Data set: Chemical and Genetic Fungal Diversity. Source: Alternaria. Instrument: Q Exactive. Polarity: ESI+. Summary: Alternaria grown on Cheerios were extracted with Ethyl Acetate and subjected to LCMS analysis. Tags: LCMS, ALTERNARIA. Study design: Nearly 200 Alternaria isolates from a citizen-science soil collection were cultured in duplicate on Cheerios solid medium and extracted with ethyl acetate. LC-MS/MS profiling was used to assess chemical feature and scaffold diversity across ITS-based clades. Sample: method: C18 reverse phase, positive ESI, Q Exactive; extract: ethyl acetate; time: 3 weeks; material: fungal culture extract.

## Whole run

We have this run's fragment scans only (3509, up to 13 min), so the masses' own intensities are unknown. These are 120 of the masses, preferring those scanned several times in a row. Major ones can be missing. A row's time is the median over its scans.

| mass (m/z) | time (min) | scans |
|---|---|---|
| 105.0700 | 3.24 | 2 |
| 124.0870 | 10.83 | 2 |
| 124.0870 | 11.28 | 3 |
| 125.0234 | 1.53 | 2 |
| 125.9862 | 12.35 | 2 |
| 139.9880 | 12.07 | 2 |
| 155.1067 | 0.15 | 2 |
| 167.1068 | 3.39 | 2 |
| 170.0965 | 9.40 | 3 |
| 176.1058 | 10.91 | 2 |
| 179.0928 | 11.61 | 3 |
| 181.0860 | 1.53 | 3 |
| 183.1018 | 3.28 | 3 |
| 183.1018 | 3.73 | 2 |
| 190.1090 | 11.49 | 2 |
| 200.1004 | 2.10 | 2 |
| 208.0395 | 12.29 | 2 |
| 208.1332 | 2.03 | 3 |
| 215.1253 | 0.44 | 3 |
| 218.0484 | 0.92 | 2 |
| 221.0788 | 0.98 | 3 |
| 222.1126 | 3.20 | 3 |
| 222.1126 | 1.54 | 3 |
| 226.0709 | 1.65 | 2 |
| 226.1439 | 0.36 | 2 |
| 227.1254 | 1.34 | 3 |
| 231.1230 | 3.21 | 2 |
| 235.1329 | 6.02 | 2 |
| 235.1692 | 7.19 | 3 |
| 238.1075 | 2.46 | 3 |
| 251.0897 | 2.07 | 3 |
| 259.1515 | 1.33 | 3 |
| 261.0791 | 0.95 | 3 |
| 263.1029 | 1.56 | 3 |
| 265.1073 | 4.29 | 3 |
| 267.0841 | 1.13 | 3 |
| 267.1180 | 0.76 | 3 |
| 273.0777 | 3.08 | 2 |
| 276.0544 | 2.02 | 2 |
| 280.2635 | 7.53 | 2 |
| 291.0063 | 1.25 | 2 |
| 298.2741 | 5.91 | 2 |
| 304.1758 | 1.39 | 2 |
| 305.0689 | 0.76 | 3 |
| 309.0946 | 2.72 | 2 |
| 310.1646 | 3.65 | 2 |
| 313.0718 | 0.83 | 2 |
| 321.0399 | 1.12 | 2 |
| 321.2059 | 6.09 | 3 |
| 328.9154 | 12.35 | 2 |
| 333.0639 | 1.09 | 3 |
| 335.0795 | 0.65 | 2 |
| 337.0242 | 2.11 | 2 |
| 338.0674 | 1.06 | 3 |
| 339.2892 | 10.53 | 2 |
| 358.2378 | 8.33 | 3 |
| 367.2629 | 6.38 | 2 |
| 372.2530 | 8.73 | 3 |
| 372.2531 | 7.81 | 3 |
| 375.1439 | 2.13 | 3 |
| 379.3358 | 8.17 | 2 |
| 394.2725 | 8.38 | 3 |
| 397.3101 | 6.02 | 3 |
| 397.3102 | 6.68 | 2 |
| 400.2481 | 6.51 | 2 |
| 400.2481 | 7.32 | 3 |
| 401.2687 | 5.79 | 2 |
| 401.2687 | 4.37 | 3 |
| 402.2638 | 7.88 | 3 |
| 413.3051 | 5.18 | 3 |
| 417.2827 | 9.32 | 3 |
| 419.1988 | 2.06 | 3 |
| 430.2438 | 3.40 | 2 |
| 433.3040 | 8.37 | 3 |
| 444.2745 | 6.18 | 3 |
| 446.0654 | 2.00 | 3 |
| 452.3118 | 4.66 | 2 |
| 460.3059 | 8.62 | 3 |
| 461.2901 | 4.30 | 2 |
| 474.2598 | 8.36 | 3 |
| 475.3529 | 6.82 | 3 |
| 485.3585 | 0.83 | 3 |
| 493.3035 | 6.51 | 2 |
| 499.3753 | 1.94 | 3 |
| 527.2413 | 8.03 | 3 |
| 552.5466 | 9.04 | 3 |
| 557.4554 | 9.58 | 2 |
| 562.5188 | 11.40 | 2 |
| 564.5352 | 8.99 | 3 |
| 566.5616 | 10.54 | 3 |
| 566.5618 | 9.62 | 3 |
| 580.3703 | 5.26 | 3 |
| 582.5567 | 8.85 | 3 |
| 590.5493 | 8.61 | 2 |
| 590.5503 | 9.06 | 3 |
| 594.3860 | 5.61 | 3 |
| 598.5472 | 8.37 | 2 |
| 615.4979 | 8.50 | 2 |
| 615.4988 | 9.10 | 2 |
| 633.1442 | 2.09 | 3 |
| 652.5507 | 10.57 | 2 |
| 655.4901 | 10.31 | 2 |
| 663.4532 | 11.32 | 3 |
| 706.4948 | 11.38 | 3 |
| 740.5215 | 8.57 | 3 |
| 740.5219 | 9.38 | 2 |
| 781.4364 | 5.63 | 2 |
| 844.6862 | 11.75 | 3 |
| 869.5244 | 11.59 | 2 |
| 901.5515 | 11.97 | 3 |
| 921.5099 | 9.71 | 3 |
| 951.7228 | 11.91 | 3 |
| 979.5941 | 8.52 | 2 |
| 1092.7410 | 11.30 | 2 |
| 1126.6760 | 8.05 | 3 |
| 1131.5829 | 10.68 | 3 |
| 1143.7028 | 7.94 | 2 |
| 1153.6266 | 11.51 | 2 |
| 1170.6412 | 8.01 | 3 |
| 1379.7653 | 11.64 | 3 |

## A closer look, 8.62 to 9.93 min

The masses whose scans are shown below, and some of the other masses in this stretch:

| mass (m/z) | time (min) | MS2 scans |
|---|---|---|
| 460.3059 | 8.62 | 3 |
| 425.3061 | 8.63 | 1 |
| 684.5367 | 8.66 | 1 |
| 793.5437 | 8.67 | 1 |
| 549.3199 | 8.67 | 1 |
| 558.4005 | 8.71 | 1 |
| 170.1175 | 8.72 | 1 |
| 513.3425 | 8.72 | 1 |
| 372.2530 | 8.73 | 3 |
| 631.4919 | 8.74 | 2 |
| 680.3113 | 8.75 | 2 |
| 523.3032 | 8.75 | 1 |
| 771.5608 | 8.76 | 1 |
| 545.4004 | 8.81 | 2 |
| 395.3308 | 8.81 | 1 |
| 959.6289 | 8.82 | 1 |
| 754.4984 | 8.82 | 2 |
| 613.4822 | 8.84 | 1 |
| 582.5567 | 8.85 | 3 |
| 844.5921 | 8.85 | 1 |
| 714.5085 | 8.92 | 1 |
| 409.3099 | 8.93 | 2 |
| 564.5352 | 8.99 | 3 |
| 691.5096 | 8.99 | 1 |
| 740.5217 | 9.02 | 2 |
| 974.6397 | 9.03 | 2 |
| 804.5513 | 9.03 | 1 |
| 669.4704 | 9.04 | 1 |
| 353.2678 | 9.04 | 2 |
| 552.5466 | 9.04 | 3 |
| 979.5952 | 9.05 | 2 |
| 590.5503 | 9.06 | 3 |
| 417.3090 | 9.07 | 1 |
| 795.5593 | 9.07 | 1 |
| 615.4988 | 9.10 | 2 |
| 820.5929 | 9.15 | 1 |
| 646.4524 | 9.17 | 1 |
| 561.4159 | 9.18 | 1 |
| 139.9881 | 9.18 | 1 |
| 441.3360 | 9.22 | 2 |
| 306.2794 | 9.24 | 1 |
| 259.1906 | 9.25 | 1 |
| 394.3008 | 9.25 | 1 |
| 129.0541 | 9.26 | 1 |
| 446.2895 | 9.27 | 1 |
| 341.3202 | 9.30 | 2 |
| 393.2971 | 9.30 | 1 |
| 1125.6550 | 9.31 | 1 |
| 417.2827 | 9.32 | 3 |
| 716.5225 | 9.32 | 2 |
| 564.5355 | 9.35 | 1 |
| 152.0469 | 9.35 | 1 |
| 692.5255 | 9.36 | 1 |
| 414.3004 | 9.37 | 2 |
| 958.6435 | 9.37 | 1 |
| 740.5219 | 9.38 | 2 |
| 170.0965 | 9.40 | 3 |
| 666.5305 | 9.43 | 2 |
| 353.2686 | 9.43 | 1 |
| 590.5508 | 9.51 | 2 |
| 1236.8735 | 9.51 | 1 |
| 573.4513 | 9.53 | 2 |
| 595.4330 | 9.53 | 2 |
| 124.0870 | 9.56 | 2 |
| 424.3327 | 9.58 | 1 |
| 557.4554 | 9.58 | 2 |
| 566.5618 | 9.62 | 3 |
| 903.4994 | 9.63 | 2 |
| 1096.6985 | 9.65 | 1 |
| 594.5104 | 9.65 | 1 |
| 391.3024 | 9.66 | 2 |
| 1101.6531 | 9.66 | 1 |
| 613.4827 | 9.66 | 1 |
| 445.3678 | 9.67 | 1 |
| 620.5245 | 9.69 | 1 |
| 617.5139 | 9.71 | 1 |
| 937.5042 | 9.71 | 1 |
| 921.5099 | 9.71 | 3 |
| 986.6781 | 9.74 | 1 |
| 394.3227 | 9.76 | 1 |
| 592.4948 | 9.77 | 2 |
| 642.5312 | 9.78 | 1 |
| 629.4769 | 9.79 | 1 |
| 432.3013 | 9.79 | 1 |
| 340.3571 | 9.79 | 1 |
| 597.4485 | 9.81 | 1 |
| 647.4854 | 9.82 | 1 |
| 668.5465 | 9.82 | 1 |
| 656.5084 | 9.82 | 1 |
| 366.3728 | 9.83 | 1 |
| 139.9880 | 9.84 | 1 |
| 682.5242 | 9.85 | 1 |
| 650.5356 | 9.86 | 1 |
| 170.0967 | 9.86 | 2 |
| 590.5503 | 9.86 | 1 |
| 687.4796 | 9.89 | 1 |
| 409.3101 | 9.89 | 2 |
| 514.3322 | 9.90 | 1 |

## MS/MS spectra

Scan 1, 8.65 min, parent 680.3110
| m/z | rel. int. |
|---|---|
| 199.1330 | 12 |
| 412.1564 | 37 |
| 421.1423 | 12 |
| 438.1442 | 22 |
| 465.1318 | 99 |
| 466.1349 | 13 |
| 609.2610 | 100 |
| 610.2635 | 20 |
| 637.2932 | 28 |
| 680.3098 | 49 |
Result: Not annotated.

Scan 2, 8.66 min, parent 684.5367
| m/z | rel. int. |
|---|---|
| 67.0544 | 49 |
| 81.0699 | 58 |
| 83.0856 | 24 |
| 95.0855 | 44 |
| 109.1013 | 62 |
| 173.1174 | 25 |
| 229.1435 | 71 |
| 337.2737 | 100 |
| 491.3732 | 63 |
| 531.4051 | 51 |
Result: By mass alone: 173.1174 C9H17O3+, 109.1013 C8H13+, 95.0855 C7H11+, 83.0856 C6H11+, 81.0699 C6H9+, 67.0544 C5H7+.

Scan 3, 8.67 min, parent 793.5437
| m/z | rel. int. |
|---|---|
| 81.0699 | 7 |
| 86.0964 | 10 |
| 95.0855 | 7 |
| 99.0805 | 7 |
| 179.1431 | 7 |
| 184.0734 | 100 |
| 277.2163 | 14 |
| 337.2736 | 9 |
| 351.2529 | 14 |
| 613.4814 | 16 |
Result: Precursor loses C6H12O6 to 613.4814. By mass alone: 99.0805 C6H11O+, 95.0855 C7H11+, 86.0964 C5H12N+, 81.0699 C6H9+.

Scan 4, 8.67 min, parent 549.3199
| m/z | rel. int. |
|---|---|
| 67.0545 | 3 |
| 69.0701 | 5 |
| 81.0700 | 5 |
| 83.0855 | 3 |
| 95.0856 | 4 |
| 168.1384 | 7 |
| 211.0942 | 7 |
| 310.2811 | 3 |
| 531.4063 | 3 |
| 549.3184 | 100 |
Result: Ion formula probably C32H46NaO6+. This ion alone may not settle the call.
Peak formulas, by exact mass:
  67.0545 C5H7+
  69.0701 C5H9+
  81.0700 C6H9+
  83.0855 C6H11+
  95.0856 C7H11+
  211.0942 C9H16NaO4+
  549.3184 C32H46NaO6+ precursor

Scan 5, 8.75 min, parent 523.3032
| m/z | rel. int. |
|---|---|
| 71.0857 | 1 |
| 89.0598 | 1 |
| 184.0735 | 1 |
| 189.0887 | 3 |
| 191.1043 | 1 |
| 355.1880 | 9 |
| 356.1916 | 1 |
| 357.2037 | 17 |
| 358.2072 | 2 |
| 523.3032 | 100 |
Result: Likely formula C30H44O6 ([M+Na]+, ion C30H44NaO6+).
Peak formulas, by exact mass:
  189.0887 C10H14NaO2+
  191.1043 C10H16NaO2+
  355.1880 C20H28NaO4+
  357.2037 C20H30NaO4+
  523.3032 C30H44NaO6+ precursor

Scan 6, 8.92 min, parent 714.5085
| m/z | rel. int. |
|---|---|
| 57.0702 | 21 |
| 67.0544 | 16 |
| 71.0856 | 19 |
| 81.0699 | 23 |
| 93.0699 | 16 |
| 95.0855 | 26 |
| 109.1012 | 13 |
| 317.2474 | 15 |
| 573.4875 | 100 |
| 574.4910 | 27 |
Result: Fragments are those of a phosphatidylethanolamine. Mass fits PE 34:3, C39H72NO8P, as [M+H]+.
Peak formulas, by exact mass:
  57.0702 C4H9+
  67.0544 C5H7+
  71.0856 C5H11+
  81.0699 C6H9+
  93.0699 C7H9+
  95.0855 C7H11+
  109.1012 C8H13+
  317.2474 C21H33O2+
  573.4875 C37H65O4+

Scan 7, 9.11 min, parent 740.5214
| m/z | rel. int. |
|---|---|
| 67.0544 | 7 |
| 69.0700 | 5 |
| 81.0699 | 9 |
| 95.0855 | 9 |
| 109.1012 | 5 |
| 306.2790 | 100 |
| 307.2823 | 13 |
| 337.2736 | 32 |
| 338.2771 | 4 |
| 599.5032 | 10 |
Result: [M+Na]+ of PE 34:1, C39H76NO8P. This ion alone may not settle the call.
Peak formulas, by exact mass:
  67.0544 C5H7+
  69.0700 C5H9+
  81.0699 C6H9+
  95.0855 C7H11+
  109.1012 C8H13+
  306.2790 C20H36NO+
  337.2736 C21H37O3+

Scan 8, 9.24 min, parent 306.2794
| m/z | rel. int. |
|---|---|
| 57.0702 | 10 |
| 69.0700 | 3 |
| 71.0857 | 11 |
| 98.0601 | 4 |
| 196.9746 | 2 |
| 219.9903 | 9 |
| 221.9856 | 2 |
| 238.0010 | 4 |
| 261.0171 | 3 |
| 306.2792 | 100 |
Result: The ion is C20H36NO+. Possibly formed in the source.
Peak formulas, by exact mass:
  57.0702 C4H9+
  69.0700 C5H9+
  71.0857 C5H11+
  98.0601 C5H8NO+
  306.2792 C20H36NO+ precursor

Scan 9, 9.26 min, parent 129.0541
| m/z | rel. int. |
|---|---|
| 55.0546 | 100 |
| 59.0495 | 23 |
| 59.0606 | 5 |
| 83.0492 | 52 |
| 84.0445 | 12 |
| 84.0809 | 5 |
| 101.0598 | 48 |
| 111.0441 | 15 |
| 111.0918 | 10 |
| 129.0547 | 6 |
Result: The ion is C6H9O3+. Class: Lactones.
Peak formulas, by exact mass:
  55.0546 C4H7+ (C2H2O3 lost)
  59.0495 C3H7O+ (C3H2O2 lost)
  83.0492 C5H7O+ (CH2O2 lost)
  101.0598 C5H9O2+ (CO lost)
  111.0441 C6H7O2+ (H2O lost)
  129.0547 C6H9O3+ precursor

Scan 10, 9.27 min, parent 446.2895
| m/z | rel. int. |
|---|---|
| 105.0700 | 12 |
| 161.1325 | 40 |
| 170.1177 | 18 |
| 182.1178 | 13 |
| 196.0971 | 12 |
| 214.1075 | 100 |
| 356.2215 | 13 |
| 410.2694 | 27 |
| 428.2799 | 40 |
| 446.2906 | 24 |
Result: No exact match. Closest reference: a known compound, CCC(C)c1c(O)c(C(=O)C2C3C(C)CC(C)CC3C=CC2C2(C)OC2C)c(O)n1C ([M+H]+ 430.2952), shifted by +15.9949 (+O). That gives C26H39NO5 ([M+H]+). The formula is firmer than the structure.
Peak formulas, by exact mass:
  105.0700 C8H9+
  161.1325 C12H17+
  170.1177 C9H16NO2+
  182.1178 C10H16NO2+
  196.0971 C10H14NO3+
  214.1075 C10H16NO4+
  356.2215 C22H30NO3+ (C4H10O2 lost)
  410.2694 C26H36NO3+ (2 H2O lost)
  428.2799 C26H38NO4+ (H2O lost)
  446.2906 C26H40NO5+ precursor

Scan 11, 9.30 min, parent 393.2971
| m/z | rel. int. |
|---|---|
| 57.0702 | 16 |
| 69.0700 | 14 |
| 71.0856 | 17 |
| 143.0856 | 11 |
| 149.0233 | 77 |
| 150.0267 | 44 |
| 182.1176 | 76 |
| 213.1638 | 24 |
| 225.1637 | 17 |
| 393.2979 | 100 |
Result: The ion is C22H42NaO4+. A better scan would help confirm this.

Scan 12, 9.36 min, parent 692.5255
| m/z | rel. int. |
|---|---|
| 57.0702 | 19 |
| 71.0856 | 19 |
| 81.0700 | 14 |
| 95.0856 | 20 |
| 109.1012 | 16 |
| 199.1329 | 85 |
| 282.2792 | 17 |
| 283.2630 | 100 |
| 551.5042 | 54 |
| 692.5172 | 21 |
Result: Fragments are those of a phosphatidylethanolamine. Mass fits PE 32:0, C37H74NO8P, as [M+H]+.
Peak formulas, by exact mass:
  57.0702 C4H9+
  71.0856 C5H11+
  81.0700 C6H9+
  95.0856 C7H11+
  109.1012 C8H13+
  199.1329 C11H19O3+
  282.2792 C18H36NO+
  283.2630 C18H35O2+
  551.5042 C35H67O4+
  692.5172 C37H75NO8P+ precursor

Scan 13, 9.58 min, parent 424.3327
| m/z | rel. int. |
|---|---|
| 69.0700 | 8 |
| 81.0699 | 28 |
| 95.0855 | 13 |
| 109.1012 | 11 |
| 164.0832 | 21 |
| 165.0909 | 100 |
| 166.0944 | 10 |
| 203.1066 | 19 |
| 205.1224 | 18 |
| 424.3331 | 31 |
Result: Level 4: C29H44O2+.
Peak formulas, by exact mass:
  69.0700 C5H9+
  81.0699 C6H9+
  95.0855 C7H11+
  109.1012 C8H13+
  164.0832 C10H12O2+•
  165.0909 C10H13O2+
  203.1066 C13H15O2+
  205.1224 C13H17O2+
  424.3331 C29H44O2+ precursor

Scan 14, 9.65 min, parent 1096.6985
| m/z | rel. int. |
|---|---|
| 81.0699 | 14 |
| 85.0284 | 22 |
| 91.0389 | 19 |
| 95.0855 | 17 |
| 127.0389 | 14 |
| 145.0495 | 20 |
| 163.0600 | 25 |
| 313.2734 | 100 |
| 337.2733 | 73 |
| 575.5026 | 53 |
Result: By mass alone: 145.0495 C6H9O4+, 127.0389 C6H7O3+, 95.0855 C7H11+, 91.0389 C3H7O3+, 85.0284 C4H5O2+, 81.0699 C6H9+.

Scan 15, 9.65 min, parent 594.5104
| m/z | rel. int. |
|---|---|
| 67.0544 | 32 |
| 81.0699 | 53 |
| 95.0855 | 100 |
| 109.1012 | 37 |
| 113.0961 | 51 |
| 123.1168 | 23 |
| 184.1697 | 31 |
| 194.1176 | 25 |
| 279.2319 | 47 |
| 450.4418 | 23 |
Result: Ion formula probably C36H68NO5+.
Peak formulas, by exact mass:
  67.0544 C5H7+
  81.0699 C6H9+
  95.0855 C7H11+
  109.1012 C8H13+
  113.0961 C7H13O+
  123.1168 C9H15+
  184.1697 C11H22NO+
  194.1176 C11H16NO2+
  279.2319 C18H31O2+

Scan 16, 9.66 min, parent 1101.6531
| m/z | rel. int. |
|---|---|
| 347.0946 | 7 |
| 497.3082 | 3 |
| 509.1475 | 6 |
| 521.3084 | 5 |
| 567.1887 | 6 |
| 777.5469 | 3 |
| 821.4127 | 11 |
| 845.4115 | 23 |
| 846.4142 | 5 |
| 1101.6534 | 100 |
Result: Precursor loses C12H20O10 to 777.5469.

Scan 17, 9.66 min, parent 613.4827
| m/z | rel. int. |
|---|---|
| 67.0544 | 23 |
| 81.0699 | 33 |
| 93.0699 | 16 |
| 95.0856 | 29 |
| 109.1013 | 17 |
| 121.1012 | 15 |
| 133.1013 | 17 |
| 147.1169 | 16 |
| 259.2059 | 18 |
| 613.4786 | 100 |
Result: C39H64O5, seen as [M+H]+: DG 36:6.
Peak formulas, by exact mass:
  67.0544 C5H7+
  81.0699 C6H9+
  93.0699 C7H9+
  95.0856 C7H11+
  109.1013 C8H13+
  133.1013 C10H13+
  147.1169 C11H15+
  259.2059 C18H27O+
  613.4786 C39H65O5+ precursor

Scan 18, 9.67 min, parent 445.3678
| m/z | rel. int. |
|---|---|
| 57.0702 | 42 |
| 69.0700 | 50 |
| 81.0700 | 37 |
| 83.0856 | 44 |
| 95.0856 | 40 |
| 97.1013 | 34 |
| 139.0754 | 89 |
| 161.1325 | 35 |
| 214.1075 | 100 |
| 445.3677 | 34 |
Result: The ion is C29H49O3+.
Peak formulas, by exact mass:
  57.0702 C4H9+
  69.0700 C5H9+
  81.0700 C6H9+
  83.0856 C6H11+
  95.0856 C7H11+
  97.1013 C7H13+
  139.0754 C8H11O2+
  161.1325 C12H17+
  445.3677 C29H49O3+ precursor

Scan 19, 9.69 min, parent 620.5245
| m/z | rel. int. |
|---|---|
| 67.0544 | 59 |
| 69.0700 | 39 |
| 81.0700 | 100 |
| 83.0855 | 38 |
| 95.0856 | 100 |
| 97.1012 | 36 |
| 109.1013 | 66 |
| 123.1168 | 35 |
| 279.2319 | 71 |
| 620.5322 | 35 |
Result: Likely formula C38H66O5 ([M+NH4]+, ion C38H70NO5+).
Peak formulas, by exact mass:
  67.0544 C5H7+
  69.0700 C5H9+
  81.0700 C6H9+
  83.0855 C6H11+
  95.0856 C7H11+
  97.1012 C7H13+
  109.1013 C8H13+
  123.1168 C9H15+
  279.2319 C18H31O2+
  620.5322 C38H70NO5+ precursor

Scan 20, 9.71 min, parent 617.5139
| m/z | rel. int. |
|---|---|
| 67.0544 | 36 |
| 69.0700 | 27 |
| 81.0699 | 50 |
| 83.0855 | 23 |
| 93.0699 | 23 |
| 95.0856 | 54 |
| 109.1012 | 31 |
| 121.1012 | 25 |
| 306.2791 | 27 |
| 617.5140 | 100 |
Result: Ion formula probably C39H69O5+.
Peak formulas, by exact mass:
  67.0544 C5H7+
  69.0700 C5H9+
  81.0699 C6H9+
  83.0855 C6H11+
  93.0699 C7H9+
  95.0856 C7H11+
  109.1012 C8H13+
  617.5140 C39H69O5+ precursor

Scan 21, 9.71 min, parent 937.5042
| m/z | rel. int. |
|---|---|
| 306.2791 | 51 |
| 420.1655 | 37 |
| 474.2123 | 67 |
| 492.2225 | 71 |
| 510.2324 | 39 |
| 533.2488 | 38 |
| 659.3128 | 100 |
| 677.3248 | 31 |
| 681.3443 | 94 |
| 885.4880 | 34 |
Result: No confident match or formula.

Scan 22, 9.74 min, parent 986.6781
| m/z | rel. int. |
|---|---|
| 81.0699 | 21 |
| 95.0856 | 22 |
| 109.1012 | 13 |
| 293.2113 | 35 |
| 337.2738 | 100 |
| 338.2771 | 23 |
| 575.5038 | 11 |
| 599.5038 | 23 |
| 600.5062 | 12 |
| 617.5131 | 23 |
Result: By mass alone: 109.1012 C8H13+, 95.0856 C7H11+, 81.0699 C6H9+.

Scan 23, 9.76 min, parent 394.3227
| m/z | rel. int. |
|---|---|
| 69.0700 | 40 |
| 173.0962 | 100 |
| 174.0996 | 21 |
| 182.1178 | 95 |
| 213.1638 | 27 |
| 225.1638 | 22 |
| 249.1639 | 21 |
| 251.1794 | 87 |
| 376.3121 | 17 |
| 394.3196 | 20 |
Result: Precursor loses H2O to 376.3121. By mass alone: 69.0700 C5H9+.

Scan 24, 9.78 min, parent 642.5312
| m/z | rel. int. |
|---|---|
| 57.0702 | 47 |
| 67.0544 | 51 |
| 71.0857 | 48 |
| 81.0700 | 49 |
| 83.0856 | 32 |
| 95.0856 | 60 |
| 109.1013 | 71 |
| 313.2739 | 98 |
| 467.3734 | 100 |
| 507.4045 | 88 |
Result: Ion formula probably C37H72NO7+.
Peak formulas, by exact mass:
  57.0702 C4H9+
  67.0544 C5H7+
  71.0857 C5H11+
  81.0700 C6H9+
  83.0856 C6H11+
  95.0856 C7H11+
  109.1013 C8H13+
  313.2739 C19H37O3+
  467.3734 C28H51O5+

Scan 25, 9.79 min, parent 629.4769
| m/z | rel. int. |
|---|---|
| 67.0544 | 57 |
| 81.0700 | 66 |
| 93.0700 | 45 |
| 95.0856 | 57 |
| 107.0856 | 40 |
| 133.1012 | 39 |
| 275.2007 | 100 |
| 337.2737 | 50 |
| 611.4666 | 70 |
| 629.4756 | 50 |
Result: The ion is C39H65O6+. A better scan would help confirm this.
Peak formulas, by exact mass:
  67.0544 C5H7+
  81.0700 C6H9+
  93.0700 C7H9+
  95.0856 C7H11+
  107.0856 C8H11+
  133.1012 C10H13+
  275.2007 C18H27O2+
  337.2737 C21H37O3+
  611.4666 C39H63O5+ (H2O lost)
  629.4756 C39H65O6+ precursor

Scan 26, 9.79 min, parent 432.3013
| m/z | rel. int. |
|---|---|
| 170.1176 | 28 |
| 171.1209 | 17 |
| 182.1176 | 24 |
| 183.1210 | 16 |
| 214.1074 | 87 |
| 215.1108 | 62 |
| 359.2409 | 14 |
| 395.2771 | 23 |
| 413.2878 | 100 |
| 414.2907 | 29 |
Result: By mass alone: 170.1176 C9H16NO2+.

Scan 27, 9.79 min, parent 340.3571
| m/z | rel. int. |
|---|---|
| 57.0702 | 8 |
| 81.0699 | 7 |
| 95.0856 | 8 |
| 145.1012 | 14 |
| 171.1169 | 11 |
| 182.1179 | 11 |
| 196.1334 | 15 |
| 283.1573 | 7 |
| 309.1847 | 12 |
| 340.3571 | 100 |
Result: The ion is C22H46NO+.

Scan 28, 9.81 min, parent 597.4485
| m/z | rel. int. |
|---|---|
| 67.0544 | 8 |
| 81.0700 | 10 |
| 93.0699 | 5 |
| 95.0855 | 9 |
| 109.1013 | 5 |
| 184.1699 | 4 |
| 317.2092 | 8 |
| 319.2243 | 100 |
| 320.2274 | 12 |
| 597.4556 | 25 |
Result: Ion formula probably C36H62NaO5+. A better scan would help confirm this.
Peak formulas, by exact mass:
  67.0544 C5H7+
  81.0700 C6H9+
  93.0699 C7H9+
  95.0855 C7H11+
  109.1013 C8H13+
  317.2092 C18H30NaO3+
  319.2243 C18H32NaO3+
  597.4556 C36H62NaO5+ precursor

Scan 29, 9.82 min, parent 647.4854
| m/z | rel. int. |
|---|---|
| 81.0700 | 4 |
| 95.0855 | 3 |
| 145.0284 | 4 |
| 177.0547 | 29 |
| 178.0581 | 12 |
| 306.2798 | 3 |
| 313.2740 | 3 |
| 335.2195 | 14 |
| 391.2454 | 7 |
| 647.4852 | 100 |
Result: Likely formula C37H68O7 ([M+Na]+, ion C37H68NaO7+). A better scan would help confirm this.
Peak formulas, by exact mass:
  81.0700 C6H9+
  95.0855 C7H11+
  145.0284 C9H5O2+
  177.0547 C10H9O3+
  313.2740 C19H37O3+
  335.2195 C18H32NaO4+
  391.2454 C21H36NaO5+
  647.4852 C37H68NaO7+ precursor

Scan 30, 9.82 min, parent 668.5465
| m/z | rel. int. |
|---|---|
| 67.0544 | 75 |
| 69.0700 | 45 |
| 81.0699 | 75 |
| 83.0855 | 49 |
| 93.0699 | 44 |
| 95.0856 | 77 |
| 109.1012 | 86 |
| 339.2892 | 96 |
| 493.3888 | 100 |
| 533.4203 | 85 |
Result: Ion formula probably C39H74NO7+.
Peak formulas, by exact mass:
  67.0544 C5H7+
  69.0700 C5H9+
  81.0699 C6H9+
  83.0855 C6H11+
  93.0699 C7H9+
  95.0856 C7H11+
  109.1012 C8H13+
  339.2892 C21H39O3+
  493.3888 C30H53O5+

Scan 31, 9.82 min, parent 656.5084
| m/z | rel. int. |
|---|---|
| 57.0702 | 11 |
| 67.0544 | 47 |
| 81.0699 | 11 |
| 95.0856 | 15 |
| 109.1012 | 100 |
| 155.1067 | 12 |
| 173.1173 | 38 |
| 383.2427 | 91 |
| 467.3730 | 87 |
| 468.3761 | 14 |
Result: Ion formula probably C37H70NO8+.
Peak formulas, by exact mass:
  57.0702 C4H9+
  67.0544 C5H7+
  81.0699 C6H9+
  95.0856 C7H11+
  109.1012 C8H13+
  155.1067 C9H15O2+
  173.1173 C9H17O3+
  383.2427 C21H35O6+
  467.3730 C28H51O5+

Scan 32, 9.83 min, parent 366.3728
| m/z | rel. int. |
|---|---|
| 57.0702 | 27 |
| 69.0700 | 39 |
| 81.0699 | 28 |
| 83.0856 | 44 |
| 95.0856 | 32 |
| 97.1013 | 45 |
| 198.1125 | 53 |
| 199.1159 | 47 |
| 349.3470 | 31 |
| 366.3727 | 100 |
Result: The ion is C24H48NO+. Class: Fatty Acyls.
Peak formulas, by exact mass:
  57.0702 C4H9+
  69.0700 C5H9+
  81.0699 C6H9+
  83.0856 C6H11+
  95.0856 C7H11+
  97.1013 C7H13+
  349.3470 C24H45O+ (NH3 lost)
  366.3727 C24H48NO+ precursor

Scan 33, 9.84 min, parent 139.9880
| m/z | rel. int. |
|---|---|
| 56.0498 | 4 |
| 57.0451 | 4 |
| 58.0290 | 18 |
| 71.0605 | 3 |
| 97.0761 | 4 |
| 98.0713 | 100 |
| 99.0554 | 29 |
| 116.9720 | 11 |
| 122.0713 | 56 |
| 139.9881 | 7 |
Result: Unknown.

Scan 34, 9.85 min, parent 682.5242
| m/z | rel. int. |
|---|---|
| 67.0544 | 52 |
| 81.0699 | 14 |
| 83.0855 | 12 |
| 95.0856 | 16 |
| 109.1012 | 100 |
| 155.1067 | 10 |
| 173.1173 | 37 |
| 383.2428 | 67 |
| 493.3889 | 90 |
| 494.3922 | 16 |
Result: Ion formula probably C39H72NO8+.
Peak formulas, by exact mass:
  67.0544 C5H7+
  81.0699 C6H9+
  83.0855 C6H11+
  95.0856 C7H11+
  109.1012 C8H13+
  155.1067 C9H15O2+
  173.1173 C9H17O3+
  383.2428 C21H35O6+
  493.3889 C30H53O5+

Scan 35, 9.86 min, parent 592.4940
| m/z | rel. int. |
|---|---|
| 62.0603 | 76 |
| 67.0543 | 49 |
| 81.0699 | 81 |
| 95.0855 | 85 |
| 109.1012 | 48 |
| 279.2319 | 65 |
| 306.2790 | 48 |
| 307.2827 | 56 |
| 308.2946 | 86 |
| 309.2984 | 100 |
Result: Ion formula probably C36H66NO5+. A better scan would help confirm this.
Peak formulas, by exact mass:
  67.0543 C5H7+
  81.0699 C6H9+
  95.0855 C7H11+
  109.1012 C8H13+
  279.2319 C18H31O2+
  306.2790 C20H36NO+
  308.2946 C20H38NO+

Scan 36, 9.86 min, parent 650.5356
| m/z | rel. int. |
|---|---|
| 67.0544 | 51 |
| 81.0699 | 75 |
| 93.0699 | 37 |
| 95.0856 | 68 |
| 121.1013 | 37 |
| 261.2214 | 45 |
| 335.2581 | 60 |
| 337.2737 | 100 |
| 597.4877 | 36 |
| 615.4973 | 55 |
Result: Ion formula probably C39H72NO6+.
Peak formulas, by exact mass:
  67.0544 C5H7+
  81.0699 C6H9+
  93.0699 C7H9+
  95.0856 C7H11+
  261.2214 C18H29O+
  335.2581 C21H35O3+
  337.2737 C21H37O3+
  597.4877 C39H65O4+ (2 H2O + NH3 lost)
  615.4973 C39H67O5+ (H2O + NH3 lost)

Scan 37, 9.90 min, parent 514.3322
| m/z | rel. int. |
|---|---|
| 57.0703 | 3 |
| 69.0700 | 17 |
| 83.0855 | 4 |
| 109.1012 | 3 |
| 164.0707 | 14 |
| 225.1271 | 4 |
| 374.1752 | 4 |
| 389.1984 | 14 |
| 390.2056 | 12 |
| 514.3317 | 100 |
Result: Formula candidates: C34H44NO3+ 0.67. Under C34H44NO3+: peaks explained: 390.2056 C25H28NO3+, 374.1752 C24H24NO3+, 225.1271 C16H17O+, 164.0707 C9H10NO2+, 109.1012 C8H13+, 83.0855 C6H11+, 69.0700 C5H9+, 57.0703 C4H9+.

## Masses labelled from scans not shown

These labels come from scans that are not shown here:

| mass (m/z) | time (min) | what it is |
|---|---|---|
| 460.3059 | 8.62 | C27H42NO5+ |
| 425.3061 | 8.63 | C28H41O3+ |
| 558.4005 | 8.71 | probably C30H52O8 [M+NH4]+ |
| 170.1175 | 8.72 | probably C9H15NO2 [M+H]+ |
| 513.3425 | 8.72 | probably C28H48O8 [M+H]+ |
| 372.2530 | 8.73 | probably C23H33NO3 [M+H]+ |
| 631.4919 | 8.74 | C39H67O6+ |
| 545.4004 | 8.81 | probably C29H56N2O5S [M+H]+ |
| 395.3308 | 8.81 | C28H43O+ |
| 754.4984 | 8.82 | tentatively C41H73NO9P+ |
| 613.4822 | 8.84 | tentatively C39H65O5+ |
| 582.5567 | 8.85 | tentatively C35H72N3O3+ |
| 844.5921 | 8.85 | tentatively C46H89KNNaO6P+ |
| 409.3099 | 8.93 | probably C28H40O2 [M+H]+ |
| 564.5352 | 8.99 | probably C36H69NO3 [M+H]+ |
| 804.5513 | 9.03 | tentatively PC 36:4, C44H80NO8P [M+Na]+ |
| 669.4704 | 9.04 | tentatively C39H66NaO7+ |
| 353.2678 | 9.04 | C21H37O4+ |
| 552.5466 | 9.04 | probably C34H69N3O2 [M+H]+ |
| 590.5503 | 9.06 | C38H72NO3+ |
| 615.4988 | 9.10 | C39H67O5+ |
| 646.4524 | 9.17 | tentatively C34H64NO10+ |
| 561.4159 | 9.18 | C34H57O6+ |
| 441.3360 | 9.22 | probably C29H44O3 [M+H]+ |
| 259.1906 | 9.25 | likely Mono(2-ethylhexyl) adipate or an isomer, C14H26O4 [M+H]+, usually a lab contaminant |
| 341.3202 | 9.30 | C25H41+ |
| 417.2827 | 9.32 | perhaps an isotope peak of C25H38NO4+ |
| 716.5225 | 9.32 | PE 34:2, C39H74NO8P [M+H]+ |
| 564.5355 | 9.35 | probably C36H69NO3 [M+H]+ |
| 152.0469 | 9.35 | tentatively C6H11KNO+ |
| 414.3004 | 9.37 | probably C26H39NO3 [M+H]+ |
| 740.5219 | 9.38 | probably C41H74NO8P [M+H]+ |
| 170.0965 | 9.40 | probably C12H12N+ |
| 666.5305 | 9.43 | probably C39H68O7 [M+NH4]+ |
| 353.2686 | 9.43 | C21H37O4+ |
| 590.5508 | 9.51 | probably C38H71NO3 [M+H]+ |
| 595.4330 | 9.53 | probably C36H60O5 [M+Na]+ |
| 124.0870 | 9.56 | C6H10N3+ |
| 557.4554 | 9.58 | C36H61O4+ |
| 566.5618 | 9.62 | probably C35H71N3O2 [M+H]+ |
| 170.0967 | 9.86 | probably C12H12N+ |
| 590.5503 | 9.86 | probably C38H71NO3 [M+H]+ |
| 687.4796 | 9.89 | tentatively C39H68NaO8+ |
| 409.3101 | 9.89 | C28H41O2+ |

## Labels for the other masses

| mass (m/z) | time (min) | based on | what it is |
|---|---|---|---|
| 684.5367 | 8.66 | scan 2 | unassigned |
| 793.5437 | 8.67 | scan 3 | unassigned |
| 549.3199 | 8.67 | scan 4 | tentatively C32H46NaO6+ |
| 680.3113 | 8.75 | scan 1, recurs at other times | unassigned (perhaps background, or a peak's tail) |
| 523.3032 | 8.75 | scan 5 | probably C30H44O6 [M+Na]+ |
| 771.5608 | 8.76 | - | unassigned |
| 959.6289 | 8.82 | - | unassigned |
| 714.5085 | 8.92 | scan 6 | PE 34:3, C39H72NO8P [M+H]+ |
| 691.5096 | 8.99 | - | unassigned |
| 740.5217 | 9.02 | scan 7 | likely PE 34:1, C39H76NO8P [M+Na]+ |
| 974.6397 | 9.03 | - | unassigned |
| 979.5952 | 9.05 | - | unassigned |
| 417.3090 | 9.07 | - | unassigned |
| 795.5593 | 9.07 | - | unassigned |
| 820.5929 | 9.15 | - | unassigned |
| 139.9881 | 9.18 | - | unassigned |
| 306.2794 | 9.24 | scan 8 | probably C20H36NO+ |
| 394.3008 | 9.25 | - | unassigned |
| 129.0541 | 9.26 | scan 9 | C6H9O3+ |
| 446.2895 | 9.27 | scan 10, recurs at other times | probably C26H39NO5 [M+H]+ (perhaps background, or a peak's tail) |
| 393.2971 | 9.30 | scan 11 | probably C22H42NaO4+ |
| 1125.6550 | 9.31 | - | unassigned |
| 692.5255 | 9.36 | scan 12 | PE 32:0, C37H74NO8P [M+H]+ |
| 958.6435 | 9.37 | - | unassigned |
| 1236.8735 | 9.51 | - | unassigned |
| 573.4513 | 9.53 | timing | probably [M+H]+ of the molecule that gives 595.4330 (C36H60O5) |
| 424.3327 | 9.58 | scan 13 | C29H44O2+ |
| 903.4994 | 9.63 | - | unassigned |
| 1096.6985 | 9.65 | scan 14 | unassigned |
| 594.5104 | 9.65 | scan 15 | tentatively C36H68NO5+ |
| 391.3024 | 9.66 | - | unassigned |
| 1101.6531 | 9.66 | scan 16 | unassigned |
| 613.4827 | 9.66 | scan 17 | putatively DG 36:6, C39H64O5 [M+H]+ |
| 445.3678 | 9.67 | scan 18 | C29H49O3+ |
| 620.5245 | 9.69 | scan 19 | probably C38H66O5 [M+NH4]+ |
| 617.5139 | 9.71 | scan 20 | tentatively C39H69O5+ |
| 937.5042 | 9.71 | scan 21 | unassigned |
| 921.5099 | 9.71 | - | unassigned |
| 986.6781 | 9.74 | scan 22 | unassigned |
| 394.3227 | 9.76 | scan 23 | unassigned |
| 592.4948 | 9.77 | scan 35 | tentatively C36H66NO5+ |
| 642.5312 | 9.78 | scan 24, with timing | probably [M+NH4]+ of the molecule that gives 647.4854 (C37H68O7) |
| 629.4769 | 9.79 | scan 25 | probably C39H65O6+ |
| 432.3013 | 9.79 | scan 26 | unassigned |
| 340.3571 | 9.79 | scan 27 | probably C22H46NO+ |
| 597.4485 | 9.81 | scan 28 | tentatively C36H62NaO5+ |
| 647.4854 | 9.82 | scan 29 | probably C37H68O7 [M+Na]+ |
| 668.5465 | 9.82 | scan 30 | tentatively C39H74NO7+ |
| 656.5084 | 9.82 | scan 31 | tentatively C37H70NO8+ |
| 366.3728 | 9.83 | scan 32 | C24H48NO+ |
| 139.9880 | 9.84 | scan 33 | unassigned |
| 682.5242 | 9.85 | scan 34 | tentatively C39H72NO8+ |
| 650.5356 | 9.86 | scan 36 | tentatively C39H72NO6+ |
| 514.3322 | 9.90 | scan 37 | unassigned |

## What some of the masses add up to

- At 9.53 min, 2 masses probably come from one molecule, C36H60O5: 595.4330 [M+Na]+ and 573.4513 [M+H]+.
- At 9.82 min, 2 masses probably come from one molecule, C37H68O7: 647.4854 [M+Na]+ and 642.5312 [M+NH4]+.